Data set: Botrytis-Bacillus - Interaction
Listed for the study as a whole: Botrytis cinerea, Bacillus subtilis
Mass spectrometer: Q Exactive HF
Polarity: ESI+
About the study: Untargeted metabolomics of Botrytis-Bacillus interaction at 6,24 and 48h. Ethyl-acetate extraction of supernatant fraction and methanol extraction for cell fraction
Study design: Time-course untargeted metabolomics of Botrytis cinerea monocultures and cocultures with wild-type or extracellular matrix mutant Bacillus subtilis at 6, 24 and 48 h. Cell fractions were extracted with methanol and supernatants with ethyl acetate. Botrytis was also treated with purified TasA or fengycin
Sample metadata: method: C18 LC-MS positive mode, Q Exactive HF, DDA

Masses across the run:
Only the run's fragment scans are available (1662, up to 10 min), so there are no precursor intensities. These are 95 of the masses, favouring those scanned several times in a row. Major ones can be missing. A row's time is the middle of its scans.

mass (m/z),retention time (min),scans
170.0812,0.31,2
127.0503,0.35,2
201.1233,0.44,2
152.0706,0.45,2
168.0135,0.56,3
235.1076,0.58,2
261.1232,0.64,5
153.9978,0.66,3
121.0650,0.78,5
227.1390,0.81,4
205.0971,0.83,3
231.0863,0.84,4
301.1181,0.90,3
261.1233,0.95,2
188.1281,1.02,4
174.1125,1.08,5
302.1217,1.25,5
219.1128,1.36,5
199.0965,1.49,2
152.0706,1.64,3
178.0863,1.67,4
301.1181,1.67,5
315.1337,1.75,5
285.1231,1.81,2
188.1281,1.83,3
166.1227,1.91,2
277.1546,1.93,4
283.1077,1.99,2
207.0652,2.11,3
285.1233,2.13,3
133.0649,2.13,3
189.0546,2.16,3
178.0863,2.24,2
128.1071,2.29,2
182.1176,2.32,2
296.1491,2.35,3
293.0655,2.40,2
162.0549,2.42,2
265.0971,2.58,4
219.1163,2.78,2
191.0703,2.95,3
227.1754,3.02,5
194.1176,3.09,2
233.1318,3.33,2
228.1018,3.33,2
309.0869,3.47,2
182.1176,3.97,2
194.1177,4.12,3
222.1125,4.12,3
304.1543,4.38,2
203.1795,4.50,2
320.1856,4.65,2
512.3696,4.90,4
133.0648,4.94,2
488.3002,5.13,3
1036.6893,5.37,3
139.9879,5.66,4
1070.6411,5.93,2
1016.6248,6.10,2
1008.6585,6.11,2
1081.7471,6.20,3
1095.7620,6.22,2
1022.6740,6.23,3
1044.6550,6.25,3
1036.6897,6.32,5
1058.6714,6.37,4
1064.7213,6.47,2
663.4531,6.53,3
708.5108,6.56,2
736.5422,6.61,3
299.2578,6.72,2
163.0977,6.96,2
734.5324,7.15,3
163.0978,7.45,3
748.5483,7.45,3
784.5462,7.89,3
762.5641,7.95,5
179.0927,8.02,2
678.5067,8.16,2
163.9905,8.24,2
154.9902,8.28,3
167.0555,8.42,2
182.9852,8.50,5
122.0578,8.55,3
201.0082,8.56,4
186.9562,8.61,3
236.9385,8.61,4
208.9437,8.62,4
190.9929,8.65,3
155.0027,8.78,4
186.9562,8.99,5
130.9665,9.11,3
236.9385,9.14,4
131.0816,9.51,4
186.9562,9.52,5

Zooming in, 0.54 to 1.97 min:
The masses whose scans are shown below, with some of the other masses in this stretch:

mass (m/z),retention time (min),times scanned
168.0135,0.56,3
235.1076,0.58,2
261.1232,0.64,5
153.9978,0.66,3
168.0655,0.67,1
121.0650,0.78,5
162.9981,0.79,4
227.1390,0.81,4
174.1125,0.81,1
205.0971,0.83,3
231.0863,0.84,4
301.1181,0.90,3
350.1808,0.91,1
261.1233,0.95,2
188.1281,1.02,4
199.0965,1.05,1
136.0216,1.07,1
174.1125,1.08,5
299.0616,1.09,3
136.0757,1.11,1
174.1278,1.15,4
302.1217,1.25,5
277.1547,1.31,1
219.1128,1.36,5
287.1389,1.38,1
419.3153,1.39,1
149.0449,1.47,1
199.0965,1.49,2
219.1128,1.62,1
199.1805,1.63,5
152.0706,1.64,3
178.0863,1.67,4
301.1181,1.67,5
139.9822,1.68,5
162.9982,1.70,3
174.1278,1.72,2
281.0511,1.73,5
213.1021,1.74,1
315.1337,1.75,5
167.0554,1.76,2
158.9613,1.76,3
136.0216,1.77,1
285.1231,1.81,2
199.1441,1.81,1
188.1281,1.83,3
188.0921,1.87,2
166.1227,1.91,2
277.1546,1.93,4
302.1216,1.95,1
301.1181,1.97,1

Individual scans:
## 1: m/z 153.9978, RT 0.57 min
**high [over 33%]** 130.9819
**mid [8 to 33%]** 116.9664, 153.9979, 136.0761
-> Reads as inorganic or metal-containing ion.

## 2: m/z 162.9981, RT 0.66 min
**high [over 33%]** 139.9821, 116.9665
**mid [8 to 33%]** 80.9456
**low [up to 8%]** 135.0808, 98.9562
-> Reads as inorganic or metal-containing ion.

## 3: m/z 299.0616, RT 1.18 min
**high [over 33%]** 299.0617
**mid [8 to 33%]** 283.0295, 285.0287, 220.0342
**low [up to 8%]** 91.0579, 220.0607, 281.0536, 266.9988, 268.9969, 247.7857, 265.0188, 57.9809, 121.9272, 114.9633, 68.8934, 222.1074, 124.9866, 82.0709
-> Reads as metal adduct ion.

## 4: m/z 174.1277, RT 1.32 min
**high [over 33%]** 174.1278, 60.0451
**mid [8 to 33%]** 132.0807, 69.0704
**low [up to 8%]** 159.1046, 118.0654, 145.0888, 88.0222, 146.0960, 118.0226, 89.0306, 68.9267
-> Ion formula C12H16N+; adduct and structure open.
Peaks:
  m/z 69.0704 C5H9+
  m/z 118.0654 C8H8N+ (loss of C4H8)
  m/z 132.0807 C9H10N+ (loss of C3H6)
  m/z 145.0888 C10H11N+•
  m/z 146.0960 C10H12N+ (loss of C2H4)
  m/z 159.1046 C11H13N+•
  m/z 174.1278 C12H16N+ precursor

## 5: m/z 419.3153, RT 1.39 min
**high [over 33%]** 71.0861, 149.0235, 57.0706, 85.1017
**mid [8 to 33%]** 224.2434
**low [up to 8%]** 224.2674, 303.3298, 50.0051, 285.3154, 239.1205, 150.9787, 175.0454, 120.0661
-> C26H43O4+; most likely C26H42O4 as [M+H]+. No structure assigned. Likely class: Benzene and substituted derivatives.
Peaks:
  m/z 57.0706 C4H9+
  m/z 71.0861 C5H11+
  m/z 85.1017 C6H13+
  m/z 149.0235 C8H5O3+

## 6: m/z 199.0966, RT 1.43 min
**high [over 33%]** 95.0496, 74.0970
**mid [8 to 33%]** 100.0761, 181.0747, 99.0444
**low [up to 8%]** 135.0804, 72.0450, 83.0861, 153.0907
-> C10H15O4+; most likely C10H14O4 as [M+H]+. No structure assigned.

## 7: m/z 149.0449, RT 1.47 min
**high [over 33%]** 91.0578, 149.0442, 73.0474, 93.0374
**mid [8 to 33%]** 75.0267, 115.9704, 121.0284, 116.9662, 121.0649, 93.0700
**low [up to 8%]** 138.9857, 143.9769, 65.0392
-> No formula scored well. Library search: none.

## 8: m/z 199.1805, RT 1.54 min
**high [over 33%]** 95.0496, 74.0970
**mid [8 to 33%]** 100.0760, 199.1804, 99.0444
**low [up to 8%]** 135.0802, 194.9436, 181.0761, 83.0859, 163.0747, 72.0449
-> C11H23N2O+; most likely C11H22N2O as [M+H]+. No structure assigned.
Ranked candidates for C11H22N2O [M+H]+:
  3-cyclohexyl-1,1-diethylurea, CCN(CC)C(=O)NC1CCCCC1 26%
  not listed 74%
Peaks:
  m/z 72.0449 C3H6NO+
  m/z 74.0970 C4H12N+
  m/z 83.0859 C6H11+
  m/z 95.0496 C6H7O+
  m/z 100.0760 C5H10NO+ (loss of C6H13N)
  m/z 199.1804 C11H23N2O+ precursor

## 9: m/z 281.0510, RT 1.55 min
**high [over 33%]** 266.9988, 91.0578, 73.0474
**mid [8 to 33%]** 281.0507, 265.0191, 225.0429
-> Reads as siloxane background ion.

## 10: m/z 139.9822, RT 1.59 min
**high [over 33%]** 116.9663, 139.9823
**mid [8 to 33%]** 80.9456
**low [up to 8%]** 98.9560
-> Reads as inorganic or metal-containing ion.

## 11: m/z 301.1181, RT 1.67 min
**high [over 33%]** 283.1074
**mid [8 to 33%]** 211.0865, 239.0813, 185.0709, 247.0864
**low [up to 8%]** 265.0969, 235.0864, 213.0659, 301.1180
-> [M+H]+ of C16H16N2O4; best candidate, uncertain: 3,4,5-trihydroxy-1-(9H-pyrido[3,4-b]indol-1-yl)pentan-1-one, O=C(CC(O)C(O)CO)c1nccc2c1[nH]c1ccccc12. Likely class: Harmala alkaloids.
Ranked candidates for C16H16N2O4 [M+H]+:
  3,4,5-trihydroxy-1-(9H-pyrido[3,4-b]indol-1-yl)pentan-1-one, O=C(CC(O)C(O)CO)c1nccc2c1[nH]c1ccccc12 64%
  3,4,5-trihydroxy-2-(9H-pyrido[3,4-b]indol-1-yl)pentanal, O=CC(c1nccc2c1[nH]c1ccccc12)C(O)C(O)CO 3%
  not listed 33%
Peaks:
  m/z 185.0709 C11H9N2O+
  m/z 211.0865 C13H11N2O+ (loss of C3H6O3)
  m/z 213.0659 C12H9N2O2+ (loss of C4H8O2)
  m/z 235.0864 C15H11N2O+
  m/z 239.0813 C14H11N2O2+ (loss of C2H6O2)
  m/z 247.0864 C16H11N2O+ (loss of 3 H2O)
  m/z 265.0969 C16H13N2O2+ (loss of 2 H2O)
  m/z 283.1074 C16H15N2O3+ (loss of H2O)
  m/z 301.1180 C16H17N2O4+ precursor

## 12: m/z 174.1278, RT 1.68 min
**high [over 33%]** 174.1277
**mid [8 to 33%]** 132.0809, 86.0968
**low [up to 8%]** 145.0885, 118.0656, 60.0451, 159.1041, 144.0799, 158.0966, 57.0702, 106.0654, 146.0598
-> Likely 2,2,4-Trimethyl-1,2-dihydroquinoline, CC1=CC(C)(C)Nc2ccccc21 or a close isomer (C12H15N, [M+H]+).
Ranked candidates for C12H15N [M+H]+:
  2,2,4-Trimethyl-1,2-dihydroquinoline, CC1=CC(C)(C)Nc2ccccc21 47%
  not listed 53%
Peaks:
  m/z 57.0702 C4H9+
  m/z 86.0968 C5H12N+ (loss of C7H4)
  m/z 106.0654 C7H8N+ (loss of C5H8)
  m/z 118.0656 C8H8N+ (loss of C4H8)
  m/z 132.0809 C9H10N+ (loss of C3H6)
  m/z 145.0885 C10H11N+•
  m/z 158.0966 C11H12N+ (loss of CH4)
  m/z 159.1041 C11H13N+•
  m/z 174.1277 C12H16N+ precursor

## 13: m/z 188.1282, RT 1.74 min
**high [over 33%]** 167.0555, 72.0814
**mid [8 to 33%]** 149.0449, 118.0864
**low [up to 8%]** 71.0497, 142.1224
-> C9H18NO3+; most likely C9H17NO3 as [M+H]+. No structure assigned. Some main peaks are unassigned, so the spectrum may be mixed.

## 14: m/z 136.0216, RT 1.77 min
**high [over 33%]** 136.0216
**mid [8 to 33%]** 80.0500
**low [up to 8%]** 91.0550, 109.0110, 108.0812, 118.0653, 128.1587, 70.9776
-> Ion formula C7H6NS+; adduct and structure open.

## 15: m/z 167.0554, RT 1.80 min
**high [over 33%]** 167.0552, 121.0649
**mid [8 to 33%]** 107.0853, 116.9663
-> Reads as inorganic or metal-containing ion. A better scan would help confirm this.

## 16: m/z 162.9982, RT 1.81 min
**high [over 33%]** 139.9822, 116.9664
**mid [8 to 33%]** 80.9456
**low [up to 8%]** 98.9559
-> Reads as inorganic or metal-containing ion.

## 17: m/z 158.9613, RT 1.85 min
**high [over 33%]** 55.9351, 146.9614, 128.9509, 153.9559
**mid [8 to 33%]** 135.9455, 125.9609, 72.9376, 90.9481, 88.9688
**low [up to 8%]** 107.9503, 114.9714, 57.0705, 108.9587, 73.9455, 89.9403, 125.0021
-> Reads as salt cluster ion.

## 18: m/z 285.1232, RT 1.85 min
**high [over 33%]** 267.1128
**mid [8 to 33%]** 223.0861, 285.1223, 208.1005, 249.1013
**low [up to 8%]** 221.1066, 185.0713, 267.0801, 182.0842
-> Tentatively Fusarindole D, O=C(CCC(O)CO)c1nccc2c1[nH]c1ccccc12 or a related isomer (C16H16N2O3, [M+H]+).
Ranked candidates for C16H16N2O3 [M+H]+:
  Fusarindole D, O=C(CCC(O)CO)c1nccc2c1[nH]c1ccccc12 31%
  Fusarindole E, O=C(c1nccc2c1[nH]c1ccccc12)C(O)CCCO 8%
  CC(O)C(O)CC(=O)c1nccc2c1[nH]c1ccccc12 (in silico) 3%
  not listed 58%
Peaks:
  m/z 185.0713 C11H9N2O+
  m/z 208.1005 C14H12N2+•
  m/z 223.0861 C14H11N2O+ (loss of C2H6O2)
  m/z 267.1128 C16H15N2O2+ (loss of H2O)
  m/z 285.1223 C16H17N2O3+ precursor

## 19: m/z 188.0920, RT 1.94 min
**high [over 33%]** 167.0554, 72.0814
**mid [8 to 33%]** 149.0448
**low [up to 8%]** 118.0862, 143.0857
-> Reads as siloxane background ion.

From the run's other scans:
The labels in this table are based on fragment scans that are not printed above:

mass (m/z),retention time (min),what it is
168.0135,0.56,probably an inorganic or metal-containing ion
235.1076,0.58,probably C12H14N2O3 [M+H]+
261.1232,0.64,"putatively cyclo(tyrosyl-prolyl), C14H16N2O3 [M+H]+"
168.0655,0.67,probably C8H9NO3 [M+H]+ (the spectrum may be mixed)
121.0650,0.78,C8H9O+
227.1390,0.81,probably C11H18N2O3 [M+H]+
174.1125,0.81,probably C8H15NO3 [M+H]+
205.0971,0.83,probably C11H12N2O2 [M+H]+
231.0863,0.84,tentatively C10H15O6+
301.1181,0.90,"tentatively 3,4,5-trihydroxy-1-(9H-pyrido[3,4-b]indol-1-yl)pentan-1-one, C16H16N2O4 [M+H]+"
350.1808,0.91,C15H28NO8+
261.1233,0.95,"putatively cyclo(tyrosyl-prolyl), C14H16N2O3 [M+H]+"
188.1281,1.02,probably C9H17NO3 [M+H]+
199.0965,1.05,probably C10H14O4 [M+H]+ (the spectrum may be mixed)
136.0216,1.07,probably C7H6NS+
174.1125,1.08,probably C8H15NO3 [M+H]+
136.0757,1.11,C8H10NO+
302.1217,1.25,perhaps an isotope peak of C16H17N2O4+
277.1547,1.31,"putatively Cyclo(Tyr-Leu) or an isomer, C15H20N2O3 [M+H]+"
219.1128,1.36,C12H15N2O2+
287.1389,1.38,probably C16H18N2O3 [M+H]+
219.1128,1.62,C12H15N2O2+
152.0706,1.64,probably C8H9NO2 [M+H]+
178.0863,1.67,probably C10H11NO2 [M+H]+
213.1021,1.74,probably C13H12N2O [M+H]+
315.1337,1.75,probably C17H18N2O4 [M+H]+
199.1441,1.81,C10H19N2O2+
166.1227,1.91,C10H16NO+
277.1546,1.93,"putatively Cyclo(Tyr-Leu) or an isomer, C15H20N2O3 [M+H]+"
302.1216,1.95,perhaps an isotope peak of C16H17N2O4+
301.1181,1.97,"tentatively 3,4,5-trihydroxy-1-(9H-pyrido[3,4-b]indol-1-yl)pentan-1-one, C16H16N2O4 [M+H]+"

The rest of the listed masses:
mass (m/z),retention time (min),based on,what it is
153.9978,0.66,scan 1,probably an inorganic or metal-containing ion
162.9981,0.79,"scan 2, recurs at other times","probably an inorganic or metal-containing ion (perhaps background, or a peak's tail)"
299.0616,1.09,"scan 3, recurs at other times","probably a metal adduct ion (perhaps background, or a peak's tail)"
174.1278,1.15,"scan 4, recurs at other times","C12H16N+ (perhaps background, or a peak's tail)"
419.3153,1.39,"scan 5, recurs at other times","probably C26H42O4 [M+H]+ (perhaps background, or a peak's tail)"
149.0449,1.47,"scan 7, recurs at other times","unlabelled (perhaps background, or a peak's tail)"
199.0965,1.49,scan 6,probably C10H14O4 [M+H]+
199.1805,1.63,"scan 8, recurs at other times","probably C11H22N2O [M+H]+ (perhaps background, or a peak's tail)"
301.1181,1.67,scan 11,"tentatively 3,4,5-trihydroxy-1-(9H-pyrido[3,4-b]indol-1-yl)pentan-1-one, C16H16N2O4 [M+H]+"
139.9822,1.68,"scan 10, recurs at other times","probably an inorganic or metal-containing ion (perhaps background, or a peak's tail)"
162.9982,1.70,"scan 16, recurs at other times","probably an inorganic or metal-containing ion (perhaps background, or a peak's tail)"
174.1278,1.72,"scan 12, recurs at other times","likely 2,2,4-Trimethyl-1,2-dihydroquinoline or an isomer, C12H15N [M+H]+, usually a lab contaminant (perhaps background, or a peak's tail)"
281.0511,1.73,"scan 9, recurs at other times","probably a siloxane background ion (perhaps background, or a peak's tail)"
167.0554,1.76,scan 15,probably an inorganic or metal-containing ion
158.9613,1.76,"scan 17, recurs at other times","probably a salt cluster ion (perhaps background, or a peak's tail)"
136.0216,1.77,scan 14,probably C7H6NS+
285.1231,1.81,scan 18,"tentatively Fusarindole D or an isomer, C16H16N2O3 [M+H]+"
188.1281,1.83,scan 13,probably C9H17NO3 [M+H]+ (the spectrum may be mixed)
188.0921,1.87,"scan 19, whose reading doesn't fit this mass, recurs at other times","unlabelled (perhaps background, or a peak's tail)"